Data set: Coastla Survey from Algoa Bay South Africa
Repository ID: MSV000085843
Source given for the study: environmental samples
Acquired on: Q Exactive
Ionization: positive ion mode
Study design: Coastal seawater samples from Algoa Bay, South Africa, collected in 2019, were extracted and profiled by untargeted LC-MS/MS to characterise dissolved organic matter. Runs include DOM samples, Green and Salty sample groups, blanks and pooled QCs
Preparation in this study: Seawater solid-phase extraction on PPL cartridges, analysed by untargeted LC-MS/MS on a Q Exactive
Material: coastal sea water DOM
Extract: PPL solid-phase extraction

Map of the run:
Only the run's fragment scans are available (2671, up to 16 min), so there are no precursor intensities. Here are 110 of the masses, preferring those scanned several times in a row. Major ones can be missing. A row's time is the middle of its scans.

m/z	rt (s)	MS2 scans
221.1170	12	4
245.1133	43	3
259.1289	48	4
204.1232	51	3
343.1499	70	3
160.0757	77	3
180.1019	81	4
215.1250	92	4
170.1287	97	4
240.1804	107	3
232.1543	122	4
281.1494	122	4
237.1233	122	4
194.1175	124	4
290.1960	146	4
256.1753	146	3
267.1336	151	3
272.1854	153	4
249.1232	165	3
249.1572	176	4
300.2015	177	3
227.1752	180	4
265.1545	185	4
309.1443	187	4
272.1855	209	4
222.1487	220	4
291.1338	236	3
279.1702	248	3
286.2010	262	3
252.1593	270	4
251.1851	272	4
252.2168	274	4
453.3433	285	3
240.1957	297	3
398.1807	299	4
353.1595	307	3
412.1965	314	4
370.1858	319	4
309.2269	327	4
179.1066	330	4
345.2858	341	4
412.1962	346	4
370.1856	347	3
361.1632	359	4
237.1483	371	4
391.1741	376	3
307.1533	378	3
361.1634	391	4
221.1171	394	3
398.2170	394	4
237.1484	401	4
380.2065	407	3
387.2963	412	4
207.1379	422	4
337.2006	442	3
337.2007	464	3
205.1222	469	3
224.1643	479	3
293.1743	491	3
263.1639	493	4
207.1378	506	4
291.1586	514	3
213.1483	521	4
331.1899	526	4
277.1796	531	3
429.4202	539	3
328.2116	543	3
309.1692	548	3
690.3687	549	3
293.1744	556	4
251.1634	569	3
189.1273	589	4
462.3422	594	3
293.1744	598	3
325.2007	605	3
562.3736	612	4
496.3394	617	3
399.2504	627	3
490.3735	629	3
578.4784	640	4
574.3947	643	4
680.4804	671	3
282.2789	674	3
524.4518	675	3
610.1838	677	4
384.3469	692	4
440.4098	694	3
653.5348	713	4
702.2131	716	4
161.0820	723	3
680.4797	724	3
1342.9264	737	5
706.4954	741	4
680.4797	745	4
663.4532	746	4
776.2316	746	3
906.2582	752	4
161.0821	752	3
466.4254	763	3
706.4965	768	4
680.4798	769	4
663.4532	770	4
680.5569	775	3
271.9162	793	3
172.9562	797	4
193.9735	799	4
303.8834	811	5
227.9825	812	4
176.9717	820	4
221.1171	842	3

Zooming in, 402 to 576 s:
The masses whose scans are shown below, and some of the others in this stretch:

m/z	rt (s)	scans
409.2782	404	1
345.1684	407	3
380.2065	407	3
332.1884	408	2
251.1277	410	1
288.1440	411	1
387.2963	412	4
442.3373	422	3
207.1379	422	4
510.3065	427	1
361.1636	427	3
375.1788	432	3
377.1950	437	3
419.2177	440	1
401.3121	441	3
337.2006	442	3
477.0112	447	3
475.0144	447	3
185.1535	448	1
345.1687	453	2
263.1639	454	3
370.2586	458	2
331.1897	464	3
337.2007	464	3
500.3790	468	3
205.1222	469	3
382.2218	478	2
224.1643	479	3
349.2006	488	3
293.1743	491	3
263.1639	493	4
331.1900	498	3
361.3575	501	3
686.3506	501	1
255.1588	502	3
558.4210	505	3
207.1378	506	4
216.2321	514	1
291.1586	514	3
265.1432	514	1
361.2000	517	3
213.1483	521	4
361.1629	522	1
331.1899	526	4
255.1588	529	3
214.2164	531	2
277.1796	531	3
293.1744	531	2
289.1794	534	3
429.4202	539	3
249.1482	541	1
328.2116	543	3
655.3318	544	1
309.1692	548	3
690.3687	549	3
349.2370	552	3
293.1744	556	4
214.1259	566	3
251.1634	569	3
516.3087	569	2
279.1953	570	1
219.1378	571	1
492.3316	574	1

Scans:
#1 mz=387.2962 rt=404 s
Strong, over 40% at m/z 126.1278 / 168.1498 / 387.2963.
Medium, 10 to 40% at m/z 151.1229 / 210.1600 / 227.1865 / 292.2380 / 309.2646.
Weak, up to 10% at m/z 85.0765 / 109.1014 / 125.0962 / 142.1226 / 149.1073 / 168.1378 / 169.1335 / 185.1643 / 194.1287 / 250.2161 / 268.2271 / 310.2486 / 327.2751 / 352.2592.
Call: Level 4: C19H38N4O4 | [M+H]+.
Peak assignments:
- 85.0765: C4H9N2+
- 109.1014: C8H13+
- 125.0962: C8H13O+
- 126.1278: C8H16N+
- 142.1226: C8H16NO+
- 149.1073: C9H13N2+
- 151.1229: C9H15N2+
- 168.1378: C10H18NO+
- 168.1498: C9H18N3+
- 169.1335: C9H17N2O+
- 185.1643: C10H21N2O+
- 194.1287: C10H16N3O+
- 210.1600: C11H20N3O+
- 227.1865: C11H23N4O+
- 250.2161: C14H26N4+•
- 268.2271: C16H30NO2+
- 309.2646: C17H33N4O+
- 352.2592: C19H34N3O3+
- 387.2963: C19H39N4O4+ precursor

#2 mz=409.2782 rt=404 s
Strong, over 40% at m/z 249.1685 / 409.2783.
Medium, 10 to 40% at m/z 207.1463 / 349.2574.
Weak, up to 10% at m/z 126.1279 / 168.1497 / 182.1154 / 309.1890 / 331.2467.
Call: Losses from the precursor: C2H4O2 to 349.2574. By mass alone: 168.1497 C9H18N3+, 126.1279 C8H16N+. No confident formula. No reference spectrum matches.

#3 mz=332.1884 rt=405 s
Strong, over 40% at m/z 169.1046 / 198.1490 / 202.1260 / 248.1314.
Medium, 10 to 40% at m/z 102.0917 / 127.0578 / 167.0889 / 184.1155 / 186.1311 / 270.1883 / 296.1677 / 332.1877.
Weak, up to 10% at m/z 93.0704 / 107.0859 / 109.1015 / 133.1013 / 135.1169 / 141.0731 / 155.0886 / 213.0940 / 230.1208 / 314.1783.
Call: Likely formula C16H29NO4S ([M+H]+, ion C16H30NO4S+).
Peak assignments:
- 93.0704: C7H9+
- 102.0917: C5H12NO+
- 107.0859: C8H11+
- 109.1015: C8H13+
- 127.0578: C7H11S+
- 135.1169: C10H15+
- 141.0731: C8H13S+
- 155.0886: C9H15S+
- 167.0889: C10H15S+
- 169.1046: C10H17S+
- 184.1155: C10H18NS+
- 186.1311: C10H20NS+
- 198.1490: C11H20NO2+
- 202.1260: C10H20NOS+
- 213.0940: C11H17O2S+
- 230.1208: C11H20NO2S+
- 248.1314: C11H22NO3S+
- 270.1883: C15H28NOS+
- 296.1677: C16H26NO2S+
- 314.1783: C16H28NO3S+
- 332.1877: C16H30NO4S+ precursor

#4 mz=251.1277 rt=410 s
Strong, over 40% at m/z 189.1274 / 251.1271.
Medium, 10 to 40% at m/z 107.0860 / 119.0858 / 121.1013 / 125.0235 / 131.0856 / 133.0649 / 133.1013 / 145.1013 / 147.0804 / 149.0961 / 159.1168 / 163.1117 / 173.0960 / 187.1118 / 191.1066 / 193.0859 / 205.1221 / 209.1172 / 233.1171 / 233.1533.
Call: Composition C14H19O4+; not identified further.
Peak assignments:
- 107.0860: C8H11+
- 119.0858: C9H11+
- 125.0235: C6H5O3+
- 131.0856: C10H11+
- 133.0649: C9H9O+
- 147.0804: C10H11O+
- 149.0961: C10H13O+
- 159.1168: C12H15+
- 163.1117: C11H15O+
- 173.0960: C12H13O+
- 187.1118: C13H15O+
- 189.1274: C13H17O+
- 191.1066: C12H15O2+
- 193.0859: C11H13O3+
- 205.1221: C13H17O2+
- 209.1172: C12H17O3+
- 233.1171: C14H17O3+
- 251.1271: C14H19O4+ precursor

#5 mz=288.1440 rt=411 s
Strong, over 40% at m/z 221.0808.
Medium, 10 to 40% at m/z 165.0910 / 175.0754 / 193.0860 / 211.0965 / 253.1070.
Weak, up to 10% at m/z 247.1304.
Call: Composition C13H22NO6+; not identified further.
Peak assignments:
- 165.0910: C10H13O2+
- 175.0754: C11H11O2+
- 193.0860: C11H13O3+
- 211.0965: C11H15O4+
- 221.0808: C12H13O4+
- 253.1070: C13H17O5+

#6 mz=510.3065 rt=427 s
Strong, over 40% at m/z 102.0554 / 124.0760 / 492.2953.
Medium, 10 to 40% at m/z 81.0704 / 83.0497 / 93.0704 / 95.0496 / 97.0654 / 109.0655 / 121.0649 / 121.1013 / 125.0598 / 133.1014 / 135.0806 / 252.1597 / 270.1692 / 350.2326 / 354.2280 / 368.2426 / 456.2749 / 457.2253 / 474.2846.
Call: Composition C27H44NO8+; not identified further.
Peak assignments:
- 81.0704: C6H9+
- 83.0497: C5H7O+
- 93.0704: C7H9+
- 95.0496: C6H7O+
- 97.0654: C6H9O+
- 102.0554: C4H8NO2+
- 109.0655: C7H9O+
- 121.0649: C8H9O+
- 124.0760: C7H10NO+
- 125.0598: C7H9O2+
- 135.0806: C9H11O+
- 252.1597: C14H22NO3+
- 350.2326: C20H32NO4+
- 354.2280: C19H32NO5+
- 456.2749: C27H38NO5+
- 474.2846: C27H40NO6+
- 492.2953: C27H42NO7+

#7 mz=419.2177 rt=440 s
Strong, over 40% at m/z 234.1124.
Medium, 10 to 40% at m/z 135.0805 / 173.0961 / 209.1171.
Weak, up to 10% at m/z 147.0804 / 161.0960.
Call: Likely formula C22H27NO6 ([M+NH4]+, ion C22H31N2O6+). Class: Benzene and substituted derivatives.
Structure candidates for C22H27NO6 [M+NH4]+, most likely first:
- CC(C)(c1ccc(OCC(O)CO)cc1)c1ccc(OCC2CNC(=O)O2)cc1 (in silico), p=0.19
- something else, p=0.81
Peak assignments:
- 135.0805: C9H11O+
- 147.0804: C10H11O+
- 161.0960: C11H13O+
- 173.0961: C12H13O+
- 209.1171: C12H17O3+
- 234.1124: C13H16NO3+

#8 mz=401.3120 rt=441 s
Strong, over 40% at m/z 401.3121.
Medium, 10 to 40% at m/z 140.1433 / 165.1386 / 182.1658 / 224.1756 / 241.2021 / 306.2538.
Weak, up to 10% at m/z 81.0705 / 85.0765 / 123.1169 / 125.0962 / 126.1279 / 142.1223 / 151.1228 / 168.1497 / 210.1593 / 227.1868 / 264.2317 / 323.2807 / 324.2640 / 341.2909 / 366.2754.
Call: Likely formula C20H40N4O4 ([M+H]+, ion C20H41N4O4+).
Peak assignments:
- 81.0705: C6H9+
- 85.0765: C4H9N2+
- 123.1169: C9H15+
- 125.0962: C8H13O+
- 126.1279: C8H16N+
- 140.1433: C9H18N+
- 142.1223: C8H16NO+
- 151.1228: C9H15N2+
- 165.1386: C10H17N2+
- 168.1497: C9H18N3+
- 182.1658: C10H20N3+
- 224.1756: C12H22N3O+
- 227.1868: C11H23N4O+
- 241.2021: C12H25N4O+
- 306.2538: C18H32N3O+
- 323.2807: C18H35N4O+
- 341.2909: C18H37N4O2+
- 366.2754: C20H36N3O3+
- 401.3121: C20H41N4O4+ precursor

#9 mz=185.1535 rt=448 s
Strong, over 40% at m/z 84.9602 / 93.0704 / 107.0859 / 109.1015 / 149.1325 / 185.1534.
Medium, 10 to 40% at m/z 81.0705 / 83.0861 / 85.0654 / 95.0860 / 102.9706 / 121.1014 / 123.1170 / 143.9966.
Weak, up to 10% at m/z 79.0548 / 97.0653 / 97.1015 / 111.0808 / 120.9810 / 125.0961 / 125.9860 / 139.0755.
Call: Likely formula C11H20O2 ([M+H]+, ion C11H21O2+).
Peak assignments:
- 79.0548: C6H7+
- 81.0705: C6H9+
- 83.0861: C6H11+
- 85.0654: C5H9O+
- 93.0704: C7H9+
- 95.0860: C7H11+
- 97.0653: C6H9O+
- 97.1015: C7H13+
- 107.0859: C8H11+
- 109.1015: C8H13+
- 111.0808: C7H11O+
- 123.1170: C9H15+
- 125.0961: C8H13O+
- 149.1325: C11H17+
- 185.1534: C11H21O2+ precursor

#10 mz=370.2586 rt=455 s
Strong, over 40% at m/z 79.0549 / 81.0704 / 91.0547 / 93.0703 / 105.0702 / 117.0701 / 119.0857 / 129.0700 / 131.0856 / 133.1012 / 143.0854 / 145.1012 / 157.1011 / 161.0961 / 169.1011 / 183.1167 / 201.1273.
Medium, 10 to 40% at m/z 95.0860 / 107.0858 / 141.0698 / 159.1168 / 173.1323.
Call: Composition C20H36NO5+; not identified further.
Peak assignments:
- 79.0549: C6H7+
- 81.0704: C6H9+
- 91.0547: C7H7+
- 93.0703: C7H9+
- 95.0860: C7H11+
- 105.0702: C8H9+
- 107.0858: C8H11+
- 117.0701: C9H9+
- 119.0857: C9H11+
- 129.0700: C10H9+
- 131.0856: C10H11+
- 141.0698: C11H9+
- 143.0854: C11H11+
- 157.1011: C12H13+
- 159.1168: C12H15+
- 161.0961: C11H13O+
- 169.1011: C13H13+
- 173.1323: C13H17+
- 183.1167: C14H15+
- 201.1273: C14H17O+

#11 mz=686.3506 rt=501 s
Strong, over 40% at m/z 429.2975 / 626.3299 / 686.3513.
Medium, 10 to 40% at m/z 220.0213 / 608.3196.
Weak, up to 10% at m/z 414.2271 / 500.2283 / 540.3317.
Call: Likely formula C35H53NO11 ([M+Na]+, ion C35H53NNaO11+). Another ion of the same compound would help confirm this.
Peak assignments:
- 220.0213: C8H7NNaO5+
- 429.2975: C25H42NaO4+
- 608.3196: C33H47NNaO8+
- 626.3299: C33H49NNaO9+
- 686.3513: C35H53NNaO11+ precursor

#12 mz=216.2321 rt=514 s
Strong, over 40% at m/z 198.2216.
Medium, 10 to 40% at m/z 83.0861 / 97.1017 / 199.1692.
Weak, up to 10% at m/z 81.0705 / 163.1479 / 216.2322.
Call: Tentatively the lipid SPB 13:0;O (C13H29NO, [M+H]+).
Peak assignments:
- 81.0705: C6H9+
- 83.0861: C6H11+
- 97.1017: C7H13+
- 198.2216: C13H28N+
- 216.2322: C13H30NO+ precursor

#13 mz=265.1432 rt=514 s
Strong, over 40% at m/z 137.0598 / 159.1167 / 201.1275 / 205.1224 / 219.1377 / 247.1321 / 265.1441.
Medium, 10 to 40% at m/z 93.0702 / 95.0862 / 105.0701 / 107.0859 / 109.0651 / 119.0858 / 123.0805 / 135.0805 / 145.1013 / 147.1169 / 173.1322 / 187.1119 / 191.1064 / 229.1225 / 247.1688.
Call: Likely formula C15H20O4 ([M+H]+, ion C15H21O4+).
Structure candidates, most likely first:
- artemisinin, CC1CCC2C(C)C(=O)OC3OC4(C)CCC1C32OO4 as [M+H-H2O]+, p=0.16
- CC(C(=O)O)=C1CCC2(C)CCC(=O)C(C)C2C1=O as [M+H]+, p=0.05
- something else, p=0.79
Peak assignments:
- 93.0702: C7H9+
- 95.0862: C7H11+
- 105.0701: C8H9+
- 107.0859: C8H11+
- 109.0651: C7H9O+
- 119.0858: C9H11+
- 123.0805: C8H11O+
- 135.0805: C9H11O+
- 137.0598: C8H9O2+
- 147.1169: C11H15+
- 159.1167: C12H15+
- 173.1322: C13H17+
- 187.1119: C13H15O+
- 191.1064: C12H15O2+
- 201.1275: C14H17O+
- 205.1224: C13H17O2+
- 219.1377: C14H19O2+
- 229.1225: C15H17O2+
- 265.1441: C15H21O4+ precursor

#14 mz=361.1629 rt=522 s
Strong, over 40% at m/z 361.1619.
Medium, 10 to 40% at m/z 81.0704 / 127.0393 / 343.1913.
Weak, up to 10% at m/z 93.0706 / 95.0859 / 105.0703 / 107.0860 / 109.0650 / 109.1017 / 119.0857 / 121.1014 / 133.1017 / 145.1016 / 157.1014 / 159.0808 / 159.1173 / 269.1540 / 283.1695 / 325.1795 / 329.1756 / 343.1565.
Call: Best ion formula, uncertain: C18H26NaO6+.
Peak assignments:
- 81.0704: C6H9+
- 93.0706: C7H9+
- 95.0859: C7H11+
- 105.0703: C8H9+
- 107.0860: C8H11+
- 109.0650: C7H9O+
- 109.1017: C8H13+
- 119.0857: C9H11+
- 127.0393: C6H7O3+
- 157.1014: C12H13+
- 159.0808: C11H11O+
- 159.1173: C12H15+
- 269.1540: C18H21O2+
- 361.1619: C18H26NaO6+ precursor

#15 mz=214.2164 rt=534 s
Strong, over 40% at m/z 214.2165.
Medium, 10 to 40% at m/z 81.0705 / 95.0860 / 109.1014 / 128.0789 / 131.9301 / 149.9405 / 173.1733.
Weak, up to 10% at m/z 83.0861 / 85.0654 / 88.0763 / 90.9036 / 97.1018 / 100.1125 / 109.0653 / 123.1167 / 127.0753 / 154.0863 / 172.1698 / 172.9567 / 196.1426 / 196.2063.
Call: Likely formula C13H27NO ([M+H]+, ion C13H28NO+).

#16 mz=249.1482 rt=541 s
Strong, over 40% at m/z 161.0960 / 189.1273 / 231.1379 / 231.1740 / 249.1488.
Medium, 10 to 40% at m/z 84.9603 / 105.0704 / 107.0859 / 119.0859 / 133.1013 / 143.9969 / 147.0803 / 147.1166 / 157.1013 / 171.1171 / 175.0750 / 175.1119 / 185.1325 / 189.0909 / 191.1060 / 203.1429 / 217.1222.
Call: Likely formula C15H20O3 ([M+H]+, ion C15H21O3+). Class: Prenol lipids.
Peak assignments:
- 105.0704: C8H9+
- 107.0859: C8H11+
- 119.0859: C9H11+
- 147.0803: C10H11O+
- 147.1166: C11H15+
- 157.1013: C12H13+
- 161.0960: C11H13O+
- 171.1171: C13H15+
- 175.0750: C11H11O2+
- 175.1119: C12H15O+
- 185.1325: C14H17+
- 189.0909: C12H13O2+
- 189.1273: C13H17O+
- 203.1429: C14H19O+
- 217.1222: C14H17O2+
- 231.1379: C15H19O2+
- 249.1488: C15H21O3+ precursor

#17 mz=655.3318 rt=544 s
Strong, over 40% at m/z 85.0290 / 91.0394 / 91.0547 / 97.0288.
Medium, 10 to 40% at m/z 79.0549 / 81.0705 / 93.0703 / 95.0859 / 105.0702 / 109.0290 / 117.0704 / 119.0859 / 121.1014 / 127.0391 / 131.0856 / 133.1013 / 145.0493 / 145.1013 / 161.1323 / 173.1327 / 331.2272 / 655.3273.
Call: Best ion formula, uncertain: C33H51O13+.
Peak assignments:
- 79.0549: C6H7+
- 81.0705: C6H9+
- 85.0290: C4H5O2+
- 91.0394: C3H7O3+
- 91.0547: C7H7+
- 93.0703: C7H9+
- 95.0859: C7H11+
- 97.0288: C5H5O2+
- 105.0702: C8H9+
- 109.0290: C6H5O2+
- 117.0704: C9H9+
- 119.0859: C9H11+
- 127.0391: C6H7O3+
- 131.0856: C10H11+
- 145.0493: C6H9O4+
- 161.1323: C12H17+
- 173.1327: C13H17+
- 331.2272: C21H31O3+
- 655.3273: C33H51O13+ precursor

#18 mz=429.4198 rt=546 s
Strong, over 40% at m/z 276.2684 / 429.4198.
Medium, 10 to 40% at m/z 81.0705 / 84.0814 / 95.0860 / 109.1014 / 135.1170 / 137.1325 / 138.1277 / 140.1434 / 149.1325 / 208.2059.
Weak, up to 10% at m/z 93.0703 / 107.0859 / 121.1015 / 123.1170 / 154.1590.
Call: [M+H]+ of C29H52N2; a weak lead is CC(C)=CCNCCCCN(CC=C(C)C)CC1C(C)=CCC2C(C)(C)CCCC12C or something close to it.
Structure candidates for C29H52N2 [M+H]+, most likely first:
- CC(C)=CCNCCCCN(CC=C(C)C)CC1C(C)=CCC2C(C)(C)CCCC12C, p=0.19
- CC(C)=CCCC(C)=CCCC(C)=CCNCCCCNCC=C(C)CCC=C(C)C (in silico), p=0.10
- something else, p=0.71
Peak assignments:
- 81.0705: C6H9+
- 84.0814: C5H10N+
- 93.0703: C7H9+
- 95.0860: C7H11+
- 107.0859: C8H11+
- 109.1014: C8H13+
- 123.1170: C9H15+
- 135.1170: C10H15+
- 137.1325: C10H17+
- 138.1277: C9H16N+
- 140.1434: C9H18N+
- 149.1325: C11H17+
- 154.1590: C10H20N+
- 208.2059: C14H26N+
- 276.2684: C19H34N+
- 429.4198: C29H53N2+ precursor

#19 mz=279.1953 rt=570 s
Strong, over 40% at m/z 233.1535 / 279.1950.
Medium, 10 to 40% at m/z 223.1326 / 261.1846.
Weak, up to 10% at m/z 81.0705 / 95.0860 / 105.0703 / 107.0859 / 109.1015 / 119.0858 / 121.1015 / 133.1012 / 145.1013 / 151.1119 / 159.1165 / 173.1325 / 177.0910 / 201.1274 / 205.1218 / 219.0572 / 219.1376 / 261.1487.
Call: Composition C17H27O3+; not identified further.
Peak assignments:
- 81.0705: C6H9+
- 95.0860: C7H11+
- 105.0703: C8H9+
- 107.0859: C8H11+
- 109.1015: C8H13+
- 119.0858: C9H11+
- 151.1119: C10H15O+
- 159.1165: C12H15+
- 173.1325: C13H17+
- 177.0910: C11H13O2+
- 201.1274: C14H17O+
- 205.1218: C13H17O2+
- 219.1376: C14H19O2+
- 223.1326: C13H19O3+
- 233.1535: C15H21O2+
- 261.1846: C17H25O2+
- 279.1950: C17H27O3+ precursor

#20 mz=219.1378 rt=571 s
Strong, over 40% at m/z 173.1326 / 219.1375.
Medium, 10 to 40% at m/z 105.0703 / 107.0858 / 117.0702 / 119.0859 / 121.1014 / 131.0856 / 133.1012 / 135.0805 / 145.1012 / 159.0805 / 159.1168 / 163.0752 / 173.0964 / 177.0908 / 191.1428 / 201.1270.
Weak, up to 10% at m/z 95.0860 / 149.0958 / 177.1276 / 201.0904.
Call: Composition C14H19O2+; not identified further.
Peak assignments:
- 95.0860: C7H11+
- 105.0703: C8H9+
- 107.0858: C8H11+
- 117.0702: C9H9+
- 119.0859: C9H11+
- 131.0856: C10H11+
- 135.0805: C9H11O+
- 149.0958: C10H13O+
- 159.0805: C11H11O+
- 159.1168: C12H15+
- 163.0752: C10H11O2+
- 173.0964: C12H13O+
- 173.1326: C13H17+
- 177.0908: C11H13O2+
- 177.1276: C12H17O+
- 191.1428: C13H19O+
- 201.1270: C14H17O+
- 219.1375: C14H19O2+ precursor

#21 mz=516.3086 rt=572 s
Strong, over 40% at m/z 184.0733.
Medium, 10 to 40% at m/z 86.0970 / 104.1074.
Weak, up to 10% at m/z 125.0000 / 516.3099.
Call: Level 3: LPC 18:4 | C26H46NO7P | [M+H]+. Double-bond position and branching are not determined.
Peak assignments:
- 86.0970: C5H12N+
- 104.1074: C5H14NO+
- 125.0000: C2H6O4P+
- 184.0733: C5H15NO4P+
- 516.3099: C26H47NO7P+ precursor

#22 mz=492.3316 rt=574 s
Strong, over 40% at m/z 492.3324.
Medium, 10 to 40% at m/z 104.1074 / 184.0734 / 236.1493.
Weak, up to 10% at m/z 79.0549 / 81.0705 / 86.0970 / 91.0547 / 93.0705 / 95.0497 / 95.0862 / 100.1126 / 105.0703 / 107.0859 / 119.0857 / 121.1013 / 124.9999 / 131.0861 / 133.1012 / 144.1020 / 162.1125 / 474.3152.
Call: LDGTS 18:5, C28H45NO6, [M+H]+; lyso-DGTS or lyso-DGTA betaine lipid by its class-specific fragments.
Peak assignments:
- 79.0549: C6H7+
- 81.0705: C6H9+
- 91.0547: C7H7+
- 93.0705: C7H9+
- 95.0497: C6H7O+
- 95.0862: C7H11+
- 100.1126: C6H14N+
- 105.0703: C8H9+
- 107.0859: C8H11+
- 119.0857: C9H11+
- 131.0861: C10H11+
- 144.1020: C7H14NO2+
- 162.1125: C7H16NO3+
- 236.1493: C10H22NO5+
- 492.3324: C28H46NO6+ precursor

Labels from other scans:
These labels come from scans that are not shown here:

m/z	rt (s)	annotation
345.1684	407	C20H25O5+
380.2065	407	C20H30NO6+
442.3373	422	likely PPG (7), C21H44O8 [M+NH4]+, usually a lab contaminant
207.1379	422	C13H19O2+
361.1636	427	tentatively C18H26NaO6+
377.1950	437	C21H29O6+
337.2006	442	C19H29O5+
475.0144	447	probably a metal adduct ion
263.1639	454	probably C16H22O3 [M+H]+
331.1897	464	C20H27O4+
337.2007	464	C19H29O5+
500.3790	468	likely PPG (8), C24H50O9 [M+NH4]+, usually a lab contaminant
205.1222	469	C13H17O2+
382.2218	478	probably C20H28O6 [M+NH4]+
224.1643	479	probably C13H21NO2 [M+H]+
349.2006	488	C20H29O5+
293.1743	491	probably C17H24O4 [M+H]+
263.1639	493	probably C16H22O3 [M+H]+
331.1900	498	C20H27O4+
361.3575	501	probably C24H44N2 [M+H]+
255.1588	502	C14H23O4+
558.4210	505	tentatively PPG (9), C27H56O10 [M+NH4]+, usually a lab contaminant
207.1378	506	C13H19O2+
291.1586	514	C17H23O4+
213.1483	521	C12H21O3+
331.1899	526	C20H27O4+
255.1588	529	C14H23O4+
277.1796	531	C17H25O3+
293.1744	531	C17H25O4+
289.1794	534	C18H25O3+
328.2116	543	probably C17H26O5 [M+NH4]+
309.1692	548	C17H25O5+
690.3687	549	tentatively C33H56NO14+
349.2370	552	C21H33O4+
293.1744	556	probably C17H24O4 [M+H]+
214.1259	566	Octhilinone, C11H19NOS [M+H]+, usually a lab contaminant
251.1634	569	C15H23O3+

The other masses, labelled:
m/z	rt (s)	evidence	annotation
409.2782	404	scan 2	unassigned
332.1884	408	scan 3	probably C16H29NO4S [M+H]+
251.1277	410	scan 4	C14H19O4+
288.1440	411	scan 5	C13H22NO6+
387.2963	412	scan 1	probably C19H38N4O4 [M+H]+
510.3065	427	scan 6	C27H44NO8+
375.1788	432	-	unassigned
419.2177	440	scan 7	probably C22H27NO6 [M+NH4]+
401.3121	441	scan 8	probably C20H40N4O4 [M+H]+
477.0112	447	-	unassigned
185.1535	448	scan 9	probably C11H20O2 [M+H]+
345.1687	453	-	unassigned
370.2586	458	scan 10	C20H36NO5+
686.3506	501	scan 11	probably C35H53NO11 [M+Na]+
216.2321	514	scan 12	tentatively SPB 13:0;O, C13H29NO [M+H]+
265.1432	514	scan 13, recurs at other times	probably C15H20O4 [M+H]+ (perhaps background, or a peak's tail)
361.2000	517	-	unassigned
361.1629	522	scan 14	tentatively C18H26NaO6+
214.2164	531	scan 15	probably C13H27NO [M+H]+
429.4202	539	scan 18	tentatively CC(C)=CCNCCCCN(CC=C(C)C)CC1C(C)=CCC2C(C)(C)CCCC12C or an isomer, C29H52N2 [M+H]+
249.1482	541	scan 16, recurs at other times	probably C15H20O3 [M+H]+ (perhaps background, or a peak's tail)
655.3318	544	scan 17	tentatively C33H51O13+
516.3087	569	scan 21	LPC 18:4, C26H46NO7P [M+H]+
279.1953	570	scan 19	C17H27O3+
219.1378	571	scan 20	C14H19O2+
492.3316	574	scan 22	LDGTS 18:5, C28H45NO6 [M+H]+